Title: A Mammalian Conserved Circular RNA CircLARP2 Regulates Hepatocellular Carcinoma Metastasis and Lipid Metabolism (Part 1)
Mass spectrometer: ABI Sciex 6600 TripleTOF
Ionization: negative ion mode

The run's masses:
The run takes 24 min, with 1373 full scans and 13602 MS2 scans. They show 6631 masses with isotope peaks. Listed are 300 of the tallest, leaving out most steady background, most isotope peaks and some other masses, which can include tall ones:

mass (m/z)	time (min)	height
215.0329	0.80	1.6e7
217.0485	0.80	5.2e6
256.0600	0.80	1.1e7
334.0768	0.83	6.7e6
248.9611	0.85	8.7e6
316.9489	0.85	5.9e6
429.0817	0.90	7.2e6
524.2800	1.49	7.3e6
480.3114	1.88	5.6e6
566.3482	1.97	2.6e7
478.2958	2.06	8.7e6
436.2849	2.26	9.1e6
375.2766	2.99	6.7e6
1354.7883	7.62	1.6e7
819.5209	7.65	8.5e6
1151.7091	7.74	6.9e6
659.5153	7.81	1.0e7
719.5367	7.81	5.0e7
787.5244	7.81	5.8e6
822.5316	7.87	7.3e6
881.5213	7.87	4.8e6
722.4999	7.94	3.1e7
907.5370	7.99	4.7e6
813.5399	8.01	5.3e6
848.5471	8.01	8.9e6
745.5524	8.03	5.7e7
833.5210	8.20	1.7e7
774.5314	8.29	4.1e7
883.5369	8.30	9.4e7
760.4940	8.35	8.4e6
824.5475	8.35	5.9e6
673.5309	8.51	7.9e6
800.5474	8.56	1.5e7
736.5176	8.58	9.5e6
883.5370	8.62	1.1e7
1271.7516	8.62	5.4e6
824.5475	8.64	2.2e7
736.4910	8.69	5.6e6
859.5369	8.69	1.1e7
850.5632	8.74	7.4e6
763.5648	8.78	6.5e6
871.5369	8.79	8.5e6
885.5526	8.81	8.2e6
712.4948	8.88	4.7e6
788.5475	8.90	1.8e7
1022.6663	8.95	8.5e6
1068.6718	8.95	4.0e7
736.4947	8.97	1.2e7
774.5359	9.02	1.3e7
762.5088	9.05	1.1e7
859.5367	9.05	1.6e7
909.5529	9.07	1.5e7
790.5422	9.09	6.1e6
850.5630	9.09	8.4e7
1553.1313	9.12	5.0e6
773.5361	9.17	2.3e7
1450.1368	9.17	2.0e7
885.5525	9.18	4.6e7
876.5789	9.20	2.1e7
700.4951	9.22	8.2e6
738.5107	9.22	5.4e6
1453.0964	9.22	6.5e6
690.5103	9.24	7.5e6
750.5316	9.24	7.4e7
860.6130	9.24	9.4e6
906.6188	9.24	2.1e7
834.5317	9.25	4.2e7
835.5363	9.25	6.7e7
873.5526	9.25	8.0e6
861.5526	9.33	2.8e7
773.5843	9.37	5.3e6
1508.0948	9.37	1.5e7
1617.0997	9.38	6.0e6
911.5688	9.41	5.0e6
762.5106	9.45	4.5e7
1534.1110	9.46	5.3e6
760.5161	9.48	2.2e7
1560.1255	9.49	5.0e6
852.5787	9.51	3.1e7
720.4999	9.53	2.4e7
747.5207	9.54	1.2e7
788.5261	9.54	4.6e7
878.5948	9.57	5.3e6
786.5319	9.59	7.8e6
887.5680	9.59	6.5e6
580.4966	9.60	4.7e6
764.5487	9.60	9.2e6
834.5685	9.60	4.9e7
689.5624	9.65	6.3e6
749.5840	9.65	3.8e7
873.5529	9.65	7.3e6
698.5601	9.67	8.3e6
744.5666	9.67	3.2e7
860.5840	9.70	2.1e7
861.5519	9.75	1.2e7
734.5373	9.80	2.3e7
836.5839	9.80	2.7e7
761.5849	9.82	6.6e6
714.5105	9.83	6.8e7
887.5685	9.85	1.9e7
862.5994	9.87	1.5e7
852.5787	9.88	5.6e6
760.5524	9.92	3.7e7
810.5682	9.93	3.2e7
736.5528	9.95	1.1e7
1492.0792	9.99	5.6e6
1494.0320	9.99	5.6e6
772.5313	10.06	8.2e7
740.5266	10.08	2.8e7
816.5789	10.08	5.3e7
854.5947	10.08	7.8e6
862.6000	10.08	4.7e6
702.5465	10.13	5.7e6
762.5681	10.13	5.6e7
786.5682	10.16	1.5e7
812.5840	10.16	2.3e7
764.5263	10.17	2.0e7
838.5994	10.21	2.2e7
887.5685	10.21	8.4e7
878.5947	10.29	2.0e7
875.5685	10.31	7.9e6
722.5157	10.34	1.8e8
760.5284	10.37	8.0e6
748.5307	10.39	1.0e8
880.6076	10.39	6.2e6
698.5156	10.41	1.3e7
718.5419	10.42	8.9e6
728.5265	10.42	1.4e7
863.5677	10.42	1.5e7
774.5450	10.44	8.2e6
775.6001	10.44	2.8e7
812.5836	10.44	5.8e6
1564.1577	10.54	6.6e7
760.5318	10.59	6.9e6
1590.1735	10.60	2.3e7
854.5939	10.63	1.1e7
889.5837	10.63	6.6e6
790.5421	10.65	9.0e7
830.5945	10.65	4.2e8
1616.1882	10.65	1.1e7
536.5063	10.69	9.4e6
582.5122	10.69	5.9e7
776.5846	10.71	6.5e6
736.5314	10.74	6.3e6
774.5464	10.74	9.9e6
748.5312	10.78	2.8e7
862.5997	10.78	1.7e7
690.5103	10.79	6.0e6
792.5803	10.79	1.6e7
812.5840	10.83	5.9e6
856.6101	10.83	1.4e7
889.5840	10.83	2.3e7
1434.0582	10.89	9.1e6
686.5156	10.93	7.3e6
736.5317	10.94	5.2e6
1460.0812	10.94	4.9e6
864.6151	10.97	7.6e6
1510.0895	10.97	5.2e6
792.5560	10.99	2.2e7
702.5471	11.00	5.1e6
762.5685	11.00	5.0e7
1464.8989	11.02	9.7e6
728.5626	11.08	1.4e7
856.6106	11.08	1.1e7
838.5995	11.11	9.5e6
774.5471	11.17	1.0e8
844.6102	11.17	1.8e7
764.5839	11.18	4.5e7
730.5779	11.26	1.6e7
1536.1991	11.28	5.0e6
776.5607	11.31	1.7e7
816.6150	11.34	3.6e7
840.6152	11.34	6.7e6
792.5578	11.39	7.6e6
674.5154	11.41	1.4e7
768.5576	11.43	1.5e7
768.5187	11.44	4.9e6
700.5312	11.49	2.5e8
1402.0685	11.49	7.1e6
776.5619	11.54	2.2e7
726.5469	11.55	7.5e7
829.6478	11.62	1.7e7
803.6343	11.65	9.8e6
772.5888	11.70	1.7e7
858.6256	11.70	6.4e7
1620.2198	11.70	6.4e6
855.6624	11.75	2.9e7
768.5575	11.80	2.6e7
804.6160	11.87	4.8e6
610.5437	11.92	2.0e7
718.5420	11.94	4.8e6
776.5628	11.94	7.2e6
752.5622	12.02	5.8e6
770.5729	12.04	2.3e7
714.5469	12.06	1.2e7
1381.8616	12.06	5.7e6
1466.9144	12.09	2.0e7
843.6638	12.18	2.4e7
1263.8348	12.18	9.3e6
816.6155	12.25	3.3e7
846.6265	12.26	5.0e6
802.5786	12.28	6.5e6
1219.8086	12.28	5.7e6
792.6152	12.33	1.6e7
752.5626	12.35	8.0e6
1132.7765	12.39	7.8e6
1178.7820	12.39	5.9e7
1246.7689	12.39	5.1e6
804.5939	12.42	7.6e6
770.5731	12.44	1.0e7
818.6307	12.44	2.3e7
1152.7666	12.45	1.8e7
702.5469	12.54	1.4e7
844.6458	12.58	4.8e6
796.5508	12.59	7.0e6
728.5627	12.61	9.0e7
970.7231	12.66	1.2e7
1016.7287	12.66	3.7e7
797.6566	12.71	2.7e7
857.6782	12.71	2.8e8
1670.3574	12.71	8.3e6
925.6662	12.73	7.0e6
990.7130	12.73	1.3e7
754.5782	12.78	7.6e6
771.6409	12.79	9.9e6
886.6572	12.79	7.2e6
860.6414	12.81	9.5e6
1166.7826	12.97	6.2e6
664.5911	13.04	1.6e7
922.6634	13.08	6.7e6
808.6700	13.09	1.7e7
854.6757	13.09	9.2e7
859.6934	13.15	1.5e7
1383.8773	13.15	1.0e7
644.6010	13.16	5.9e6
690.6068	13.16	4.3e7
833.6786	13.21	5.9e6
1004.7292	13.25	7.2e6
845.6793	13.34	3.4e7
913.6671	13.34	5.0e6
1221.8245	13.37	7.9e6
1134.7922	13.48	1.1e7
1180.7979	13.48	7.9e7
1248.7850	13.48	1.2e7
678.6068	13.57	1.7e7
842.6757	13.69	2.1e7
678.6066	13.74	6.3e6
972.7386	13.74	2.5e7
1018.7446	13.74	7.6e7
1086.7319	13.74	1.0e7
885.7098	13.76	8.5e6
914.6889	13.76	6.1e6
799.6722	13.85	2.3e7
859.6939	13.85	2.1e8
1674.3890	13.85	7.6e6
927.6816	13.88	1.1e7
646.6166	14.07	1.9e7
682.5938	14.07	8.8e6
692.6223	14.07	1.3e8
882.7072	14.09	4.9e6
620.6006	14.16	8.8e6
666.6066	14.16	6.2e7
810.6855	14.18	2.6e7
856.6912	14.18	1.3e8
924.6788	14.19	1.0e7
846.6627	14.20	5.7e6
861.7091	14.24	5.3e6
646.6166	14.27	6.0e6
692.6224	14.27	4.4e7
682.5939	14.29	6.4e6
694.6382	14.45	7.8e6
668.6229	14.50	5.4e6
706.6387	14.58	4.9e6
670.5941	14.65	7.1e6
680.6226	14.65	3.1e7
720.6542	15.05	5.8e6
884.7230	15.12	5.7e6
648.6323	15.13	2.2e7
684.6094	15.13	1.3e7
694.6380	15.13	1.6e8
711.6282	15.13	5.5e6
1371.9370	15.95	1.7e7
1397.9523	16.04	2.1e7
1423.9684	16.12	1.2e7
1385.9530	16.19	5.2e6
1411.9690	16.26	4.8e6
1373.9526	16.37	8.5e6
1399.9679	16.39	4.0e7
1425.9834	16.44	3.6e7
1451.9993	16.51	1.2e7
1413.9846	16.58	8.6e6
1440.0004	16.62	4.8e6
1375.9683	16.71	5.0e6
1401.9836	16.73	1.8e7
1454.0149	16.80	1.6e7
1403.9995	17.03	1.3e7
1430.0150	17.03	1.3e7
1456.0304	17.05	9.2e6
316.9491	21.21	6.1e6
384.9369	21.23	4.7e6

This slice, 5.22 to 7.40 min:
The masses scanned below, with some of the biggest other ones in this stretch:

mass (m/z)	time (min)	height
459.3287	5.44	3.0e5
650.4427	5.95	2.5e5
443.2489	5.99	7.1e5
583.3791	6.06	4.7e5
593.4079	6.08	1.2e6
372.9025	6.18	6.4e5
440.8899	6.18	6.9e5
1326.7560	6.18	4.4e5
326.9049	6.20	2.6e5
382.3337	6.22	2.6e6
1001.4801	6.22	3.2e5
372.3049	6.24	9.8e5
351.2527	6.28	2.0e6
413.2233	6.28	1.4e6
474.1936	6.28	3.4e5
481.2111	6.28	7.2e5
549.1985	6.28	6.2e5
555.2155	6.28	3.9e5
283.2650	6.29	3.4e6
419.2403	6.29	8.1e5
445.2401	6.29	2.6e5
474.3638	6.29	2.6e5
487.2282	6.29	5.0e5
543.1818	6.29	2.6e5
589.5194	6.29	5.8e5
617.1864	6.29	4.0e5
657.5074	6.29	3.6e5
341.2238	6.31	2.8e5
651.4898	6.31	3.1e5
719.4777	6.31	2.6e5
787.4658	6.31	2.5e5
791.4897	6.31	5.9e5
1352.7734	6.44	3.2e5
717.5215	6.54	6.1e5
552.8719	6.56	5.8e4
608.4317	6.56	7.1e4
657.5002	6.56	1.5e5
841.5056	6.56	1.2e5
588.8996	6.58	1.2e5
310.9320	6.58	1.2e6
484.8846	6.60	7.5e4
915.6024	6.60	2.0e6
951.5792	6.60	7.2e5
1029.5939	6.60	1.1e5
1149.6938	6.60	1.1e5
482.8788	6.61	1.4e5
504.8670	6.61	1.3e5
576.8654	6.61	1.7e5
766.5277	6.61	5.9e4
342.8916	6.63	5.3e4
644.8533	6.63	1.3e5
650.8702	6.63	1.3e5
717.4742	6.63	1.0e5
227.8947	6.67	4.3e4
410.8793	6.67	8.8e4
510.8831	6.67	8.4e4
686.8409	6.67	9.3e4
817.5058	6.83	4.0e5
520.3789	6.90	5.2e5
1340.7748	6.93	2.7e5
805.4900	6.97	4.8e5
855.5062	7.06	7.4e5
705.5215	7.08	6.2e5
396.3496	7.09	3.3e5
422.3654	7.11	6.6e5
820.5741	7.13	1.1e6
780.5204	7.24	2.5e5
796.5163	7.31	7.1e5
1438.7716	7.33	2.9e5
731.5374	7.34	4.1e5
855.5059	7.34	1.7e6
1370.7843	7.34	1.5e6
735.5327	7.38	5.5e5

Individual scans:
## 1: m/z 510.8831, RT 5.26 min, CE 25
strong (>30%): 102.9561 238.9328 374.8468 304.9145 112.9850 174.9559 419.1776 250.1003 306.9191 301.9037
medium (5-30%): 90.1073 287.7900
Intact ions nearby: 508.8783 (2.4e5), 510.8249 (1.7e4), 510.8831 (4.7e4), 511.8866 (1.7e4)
Likely inorganic or metal-containing ion.

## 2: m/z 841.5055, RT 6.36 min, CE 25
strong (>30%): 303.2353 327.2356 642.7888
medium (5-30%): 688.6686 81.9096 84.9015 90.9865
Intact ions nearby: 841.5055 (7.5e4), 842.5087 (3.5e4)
Composition C48H74O10P-; not identified further. A better scan would help confirm this.

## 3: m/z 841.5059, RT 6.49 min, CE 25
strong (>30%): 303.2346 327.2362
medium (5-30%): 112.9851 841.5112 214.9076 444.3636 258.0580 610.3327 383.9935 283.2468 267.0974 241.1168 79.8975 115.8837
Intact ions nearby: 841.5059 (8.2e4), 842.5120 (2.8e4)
Best ion formula, uncertain: C48H74O10P-.

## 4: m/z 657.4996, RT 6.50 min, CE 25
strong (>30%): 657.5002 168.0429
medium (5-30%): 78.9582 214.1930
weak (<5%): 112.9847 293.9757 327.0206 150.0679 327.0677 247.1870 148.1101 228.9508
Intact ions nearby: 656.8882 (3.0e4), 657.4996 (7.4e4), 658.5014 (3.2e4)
Probably SM 31:2;O2, C36H71N2O6P, as [M-H]-.
Peaks: 168.0429: C4H11NO4P- | 657.5002: C36H70N2O6P- (precursor)

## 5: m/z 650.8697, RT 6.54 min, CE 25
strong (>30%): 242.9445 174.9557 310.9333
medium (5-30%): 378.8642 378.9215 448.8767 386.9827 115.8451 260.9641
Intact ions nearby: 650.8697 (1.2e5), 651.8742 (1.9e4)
Likely inorganic or metal-containing ion. A better scan would help confirm this.

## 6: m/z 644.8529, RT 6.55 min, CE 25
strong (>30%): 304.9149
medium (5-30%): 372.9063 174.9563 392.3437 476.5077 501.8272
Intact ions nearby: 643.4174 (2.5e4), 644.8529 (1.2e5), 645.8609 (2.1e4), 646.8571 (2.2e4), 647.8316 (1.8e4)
Likely inorganic or metal-containing ion.

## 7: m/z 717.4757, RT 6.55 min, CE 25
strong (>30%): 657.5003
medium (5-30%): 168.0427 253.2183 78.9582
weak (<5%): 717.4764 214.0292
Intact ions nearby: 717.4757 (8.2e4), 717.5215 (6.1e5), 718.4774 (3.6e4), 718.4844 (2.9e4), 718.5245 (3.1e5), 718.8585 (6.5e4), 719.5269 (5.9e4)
Best ion formula, uncertain: C38H70O10P-. The spectrum may be mixed.

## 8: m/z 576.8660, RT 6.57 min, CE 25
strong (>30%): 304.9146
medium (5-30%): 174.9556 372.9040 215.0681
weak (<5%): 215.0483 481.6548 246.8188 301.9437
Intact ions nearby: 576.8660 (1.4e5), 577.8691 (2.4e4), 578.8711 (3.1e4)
Likely inorganic or metal-containing ion.

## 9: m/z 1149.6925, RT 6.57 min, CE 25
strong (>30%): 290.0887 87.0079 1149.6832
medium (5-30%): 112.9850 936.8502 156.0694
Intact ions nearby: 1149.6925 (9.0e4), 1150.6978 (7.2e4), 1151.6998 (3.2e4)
Ion C57H101N2O21-, likely [M-H]- of C57H102N2O21; structure open. A better scan would help confirm this.
Structure candidates for C57H102N2O21 [M-H]-, most likely first: 25% GM3 d20:1/14:1, CCCCC=CCCCCCCCC(=O)NC(COC1OC(CO)C(OC2OC(CO)C(O)C(OC3(C(=O)O)CC(O)C(NC(C)=O)C(C(O)C(O)CO)O3)C2O)C(O)C1O)C(O)C=CCCCCCCCCCCCCCCC | 4% GM3 d18:1/16:1, CCCCCCC=CCCCCCCCC(=O)NC(COC1OC(CO)C(OC2OC(CO)C(O)C(OC3(C(=O)O)CC(O)C(NC(C)=O)C(C(O)C(O)CO)O3)C2O)C(O)C1O)C(O)C=CCCCCCCCCCCCCC | 4% GM3 d18:0/16:2, CCCC=CCC=CCCCCCCCC(=O)NC(COC1OC(CO)C(OC2OC(CO)C(O)C(OC3(C(=O)O)CC(O)C(NC(C)=O)C(C(O)C(O)CO)O3)C2O)C(O)C1O)C(O)CCCCCCCCCCCCCCC | 67% none of these
Peaks: 156.0694: C10H8N2-• | 290.0887: C11H16NO8- | 1149.6832: C57H101N2O21- (precursor)

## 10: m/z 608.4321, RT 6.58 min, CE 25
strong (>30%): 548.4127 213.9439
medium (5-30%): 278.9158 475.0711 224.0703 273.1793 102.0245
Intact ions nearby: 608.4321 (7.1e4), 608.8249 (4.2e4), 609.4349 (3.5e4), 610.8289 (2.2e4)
Best ion formula, uncertain: C31H63NO8P-.

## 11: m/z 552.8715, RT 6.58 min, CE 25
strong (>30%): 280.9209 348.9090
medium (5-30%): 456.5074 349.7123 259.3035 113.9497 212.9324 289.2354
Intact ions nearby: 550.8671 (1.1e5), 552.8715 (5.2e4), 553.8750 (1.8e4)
Likely inorganic or metal-containing ion.

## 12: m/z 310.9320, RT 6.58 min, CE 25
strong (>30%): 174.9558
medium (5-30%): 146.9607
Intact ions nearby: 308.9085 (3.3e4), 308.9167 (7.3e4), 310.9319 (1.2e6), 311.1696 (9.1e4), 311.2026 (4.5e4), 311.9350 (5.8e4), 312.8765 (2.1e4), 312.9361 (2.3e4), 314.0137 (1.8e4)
Likely inorganic or metal-containing ion.

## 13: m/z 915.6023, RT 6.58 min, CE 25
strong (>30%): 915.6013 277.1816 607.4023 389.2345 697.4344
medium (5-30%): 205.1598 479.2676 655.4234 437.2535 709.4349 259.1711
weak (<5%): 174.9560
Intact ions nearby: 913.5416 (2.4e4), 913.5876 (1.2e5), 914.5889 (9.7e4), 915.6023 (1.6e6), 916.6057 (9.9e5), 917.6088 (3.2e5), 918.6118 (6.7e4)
Tentatively CC(C)(C)c1cc(CCC(=O)OCC(CO)(COC(=O)CCc2cc(C(C)(C)C)c(O)c(C(C)(C)C)c2)COC(=O)CCc2cc(C(C)(C)C)c(O)c(C(C)(C)C)c2)cc(C(C)(C)C)c1O (C56H84O10, [M-H]-).
Structure candidates for C56H84O10 [M-H]-, most likely first: 62% CC(C)(C)c1cc(CCC(=O)OCC(CO)(COC(=O)CCc2cc(C(C)(C)C)c(O)c(C(C)(C)C)c2)COC(=O)CCc2cc(C(C)(C)C)c(O)c(C(C)(C)C)c2)cc(C(C)(C)C)c1O | 38% none of these
Peaks: 205.1598: C14H21O- | 259.1711: C17H23O2- | 277.1816: C17H25O3- | 389.2345: C23H33O5- | 479.2676: C26H39O8- | 607.4023: C38H55O6- | 655.4234: C39H59O8- | 697.4344: C41H61O9- | 709.4349: C42H61O9- | 915.6013: C56H83O10- (precursor)

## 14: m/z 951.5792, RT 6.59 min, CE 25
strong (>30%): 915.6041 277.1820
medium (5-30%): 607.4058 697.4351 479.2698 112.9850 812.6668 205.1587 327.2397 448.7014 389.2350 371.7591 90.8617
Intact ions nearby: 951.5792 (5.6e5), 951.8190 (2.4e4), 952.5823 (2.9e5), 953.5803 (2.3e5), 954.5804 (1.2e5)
Comes out with scan 13, and together they fit one molecule, C56H84O10, as [M-H]- there and [M+Cl]- here. Tentatively CC(C)(C)c1cc(CCC(=O)OCC(CO)(COC(=O)CCc2cc(C(C)(C)C)c(O)c(C(C)(C)C)c2)COC(=O)CCc2cc(C(C)(C)C)c(O)c(C(C)(C)C)c2)cc(C(C)(C)C)c1O (C56H84O10, [M+Cl]-). A better scan would help confirm this.
Structure candidates for C56H84O10 [M+Cl]-, most likely first: 62% CC(C)(C)c1cc(CCC(=O)OCC(CO)(COC(=O)CCc2cc(C(C)(C)C)c(O)c(C(C)(C)C)c2)COC(=O)CCc2cc(C(C)(C)C)c(O)c(C(C)(C)C)c2)cc(C(C)(C)C)c1O | 38% none of these
Peaks: 277.1820: C17H25O3- | 389.2350: C23H33O5- | 697.4351: C41H61O9- | 915.6041: C56H83O10- (HCl lost)

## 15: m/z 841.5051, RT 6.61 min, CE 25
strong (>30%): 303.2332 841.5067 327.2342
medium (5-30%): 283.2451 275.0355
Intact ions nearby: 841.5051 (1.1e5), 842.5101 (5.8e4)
Ion C48H74O10P-, likely [M-H]- of C48H75O10P; structure open.
Peaks: 303.2332: C20H31O2- | 327.2342: C22H31O2- | 841.5067: C48H74O10P- (precursor)

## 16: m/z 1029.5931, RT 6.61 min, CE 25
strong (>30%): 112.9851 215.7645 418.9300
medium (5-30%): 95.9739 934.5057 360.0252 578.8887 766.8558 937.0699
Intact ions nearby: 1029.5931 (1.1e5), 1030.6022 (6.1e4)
Comes out with scan 13, and together they fit one molecule, C56H84O10, as [M-H]- there and [M+CF3COO]- here. That would make the ion C58H84F3O12-.

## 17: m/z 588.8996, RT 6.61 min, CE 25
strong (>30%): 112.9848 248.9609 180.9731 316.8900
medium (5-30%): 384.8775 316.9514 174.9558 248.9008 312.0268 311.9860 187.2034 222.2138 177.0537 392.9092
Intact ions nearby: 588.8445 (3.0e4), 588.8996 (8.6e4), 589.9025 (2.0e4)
Likely inorganic or metal-containing ion.

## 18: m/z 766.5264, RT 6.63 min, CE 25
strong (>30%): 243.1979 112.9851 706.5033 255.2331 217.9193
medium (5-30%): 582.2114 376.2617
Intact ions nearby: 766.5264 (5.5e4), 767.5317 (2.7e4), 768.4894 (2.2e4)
Tentatively the lipid PC 30:0;O (C38H76NO9P, [M+HCOO]-).
Peaks: 243.1979: C14H27O3- | 255.2331: C16H31O2- | 706.5033: C37H73NO9P- (C2H4O2 lost)

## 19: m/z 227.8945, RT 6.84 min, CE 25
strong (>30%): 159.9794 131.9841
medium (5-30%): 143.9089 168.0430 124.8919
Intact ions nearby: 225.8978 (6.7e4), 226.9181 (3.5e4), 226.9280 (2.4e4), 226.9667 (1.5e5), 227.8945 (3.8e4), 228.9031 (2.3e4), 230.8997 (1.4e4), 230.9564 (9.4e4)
Likely inorganic or metal-containing ion.

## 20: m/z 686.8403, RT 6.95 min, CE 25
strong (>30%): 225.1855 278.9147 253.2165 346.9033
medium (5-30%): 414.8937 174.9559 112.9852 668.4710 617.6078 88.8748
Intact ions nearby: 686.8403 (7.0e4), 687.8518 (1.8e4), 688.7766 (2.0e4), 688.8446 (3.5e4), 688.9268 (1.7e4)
Likely inorganic or metal-containing ion.

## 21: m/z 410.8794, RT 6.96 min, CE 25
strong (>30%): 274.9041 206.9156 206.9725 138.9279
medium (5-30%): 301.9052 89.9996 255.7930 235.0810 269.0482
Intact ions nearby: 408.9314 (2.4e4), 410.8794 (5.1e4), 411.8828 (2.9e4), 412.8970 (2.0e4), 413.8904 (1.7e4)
Likely inorganic or metal-containing ion.

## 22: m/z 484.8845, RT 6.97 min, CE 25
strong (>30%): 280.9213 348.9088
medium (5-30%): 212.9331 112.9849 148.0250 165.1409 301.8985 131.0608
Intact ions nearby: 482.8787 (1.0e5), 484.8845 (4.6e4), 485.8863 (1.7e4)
Likely inorganic or metal-containing ion.

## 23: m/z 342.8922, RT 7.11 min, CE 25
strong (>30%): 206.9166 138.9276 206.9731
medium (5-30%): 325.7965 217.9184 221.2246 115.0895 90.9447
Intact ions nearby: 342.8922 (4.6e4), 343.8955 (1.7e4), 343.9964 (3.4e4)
Likely inorganic or metal-containing ion.

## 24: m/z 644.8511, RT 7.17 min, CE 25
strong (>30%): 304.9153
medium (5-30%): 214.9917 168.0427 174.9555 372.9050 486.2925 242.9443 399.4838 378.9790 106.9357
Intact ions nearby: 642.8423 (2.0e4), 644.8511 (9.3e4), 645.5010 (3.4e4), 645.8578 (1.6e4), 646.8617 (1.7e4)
Likely inorganic or metal-containing ion.

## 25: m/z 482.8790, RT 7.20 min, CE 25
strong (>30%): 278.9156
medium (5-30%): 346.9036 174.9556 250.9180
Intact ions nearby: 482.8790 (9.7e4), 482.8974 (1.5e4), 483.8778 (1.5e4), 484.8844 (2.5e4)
Likely inorganic or metal-containing ion.

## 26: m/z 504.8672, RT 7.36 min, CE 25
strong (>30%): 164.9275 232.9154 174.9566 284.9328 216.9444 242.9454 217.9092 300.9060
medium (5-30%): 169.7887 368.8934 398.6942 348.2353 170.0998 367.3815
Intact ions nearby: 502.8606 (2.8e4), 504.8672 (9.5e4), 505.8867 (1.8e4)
Likely inorganic or metal-containing ion.

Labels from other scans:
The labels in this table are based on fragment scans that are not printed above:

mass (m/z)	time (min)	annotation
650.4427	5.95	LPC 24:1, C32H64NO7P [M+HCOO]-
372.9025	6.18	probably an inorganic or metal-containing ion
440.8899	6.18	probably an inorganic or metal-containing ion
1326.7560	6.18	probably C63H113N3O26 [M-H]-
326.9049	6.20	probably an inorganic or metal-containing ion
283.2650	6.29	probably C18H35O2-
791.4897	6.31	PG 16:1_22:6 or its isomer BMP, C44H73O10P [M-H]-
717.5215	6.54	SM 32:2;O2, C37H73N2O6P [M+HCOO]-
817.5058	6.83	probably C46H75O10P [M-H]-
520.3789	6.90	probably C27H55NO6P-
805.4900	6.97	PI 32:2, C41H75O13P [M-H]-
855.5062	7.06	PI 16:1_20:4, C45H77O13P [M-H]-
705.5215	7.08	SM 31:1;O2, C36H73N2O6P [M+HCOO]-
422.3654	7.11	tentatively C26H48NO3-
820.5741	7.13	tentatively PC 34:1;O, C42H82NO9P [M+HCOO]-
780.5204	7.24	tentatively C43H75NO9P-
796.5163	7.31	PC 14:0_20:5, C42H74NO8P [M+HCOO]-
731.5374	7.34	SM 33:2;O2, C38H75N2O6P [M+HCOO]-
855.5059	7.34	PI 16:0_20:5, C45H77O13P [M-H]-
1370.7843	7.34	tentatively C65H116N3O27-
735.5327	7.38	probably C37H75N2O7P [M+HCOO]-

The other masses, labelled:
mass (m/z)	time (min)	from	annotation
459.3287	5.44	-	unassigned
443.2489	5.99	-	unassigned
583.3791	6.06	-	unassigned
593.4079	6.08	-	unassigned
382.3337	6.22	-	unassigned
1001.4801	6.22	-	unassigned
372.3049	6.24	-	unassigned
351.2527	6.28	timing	probably [M-H+HCOONa]- of the molecule that gives 283.2650 (C18H36O2)
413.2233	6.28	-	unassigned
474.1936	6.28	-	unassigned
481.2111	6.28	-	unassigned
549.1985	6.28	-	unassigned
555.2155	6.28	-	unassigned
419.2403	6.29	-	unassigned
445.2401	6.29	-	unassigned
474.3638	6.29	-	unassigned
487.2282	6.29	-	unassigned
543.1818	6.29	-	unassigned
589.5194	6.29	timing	probably [2M+Na-2H]- of the molecule that gives 283.2650 (C18H36O2)
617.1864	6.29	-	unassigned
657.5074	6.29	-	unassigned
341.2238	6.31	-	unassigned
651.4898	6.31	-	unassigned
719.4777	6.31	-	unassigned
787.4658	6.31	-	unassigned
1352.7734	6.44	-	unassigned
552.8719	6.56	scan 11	probably an inorganic or metal-containing ion
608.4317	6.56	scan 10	tentatively C31H63NO8P-
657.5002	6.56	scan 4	likely SM 31:2;O2, C36H71N2O6P [M-H]-
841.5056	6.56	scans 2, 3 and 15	probably C48H75O10P [M-H]-
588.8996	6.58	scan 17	probably an inorganic or metal-containing ion
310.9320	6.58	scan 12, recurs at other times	probably an inorganic or metal-containing ion (perhaps background, or a peak's tail)
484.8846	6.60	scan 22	probably an inorganic or metal-containing ion
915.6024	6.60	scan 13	tentatively CC(C)(C)c1cc(CCC(=O)OCC(CO)(COC(=O)CCc2cc(C(C)(C)C)c(O)c(C(C)(C)C)c2)COC(=O)CCc2cc(C(C)(C)C)c(O)c(C(C)(C)C)c2)cc(C(C)(C)C)c1O, C56H84O10 [M-H]-, usually a lab contaminant
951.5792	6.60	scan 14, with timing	probably [M+Cl]- of the molecule that gives 915.6024 (C56H84O10), usually a lab contaminant
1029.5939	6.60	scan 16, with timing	probably [M+CF3COO]- of the molecule that gives 915.6024 (C56H84O10), usually a lab contaminant
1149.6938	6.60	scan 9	probably C57H102N2O21 [M-H]-
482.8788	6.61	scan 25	probably an inorganic or metal-containing ion
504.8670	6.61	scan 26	probably an inorganic or metal-containing ion
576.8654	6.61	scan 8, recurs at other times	probably an inorganic or metal-containing ion (perhaps background, or a peak's tail)
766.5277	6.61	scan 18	tentatively PC 30:0;O, C38H76NO9P [M+HCOO]-
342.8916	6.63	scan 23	probably an inorganic or metal-containing ion
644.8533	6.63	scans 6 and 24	probably an inorganic or metal-containing ion
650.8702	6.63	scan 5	probably an inorganic or metal-containing ion
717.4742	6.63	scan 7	tentatively C38H70O10P- (the spectrum may be mixed)
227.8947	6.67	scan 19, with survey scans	probably an isotope peak of 225.8976
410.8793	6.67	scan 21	probably an inorganic or metal-containing ion
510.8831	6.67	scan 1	probably an inorganic or metal-containing ion
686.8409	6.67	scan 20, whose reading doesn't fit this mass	unassigned
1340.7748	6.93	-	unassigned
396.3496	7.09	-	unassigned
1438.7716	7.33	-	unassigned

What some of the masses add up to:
- At 6.29 min, 3 masses probably come from one molecule, C18H36O2: 283.2650 [M-H]-, 351.2527 [M-H+HCOONa]- and 589.5194 [2M+Na-2H]-.
- At 6.60 min, 3 masses probably come from one molecule, tentatively CC(C)(C)c1cc(CCC(=O)OCC(CO)(COC(=O)CCc2cc(C(C)(C)C)c(O)c(C(C)(C)C)c2)COC(=O)CCc2cc(C(C)(C)C)c(O)c(C(C)(C)C)c2)cc(C(C)(C)C)c1O (C56H84O10), usually a lab contaminant: 915.6024 [M-H]-, 951.5792 [M+Cl]- and 1029.5939 [M+CF3COO]-.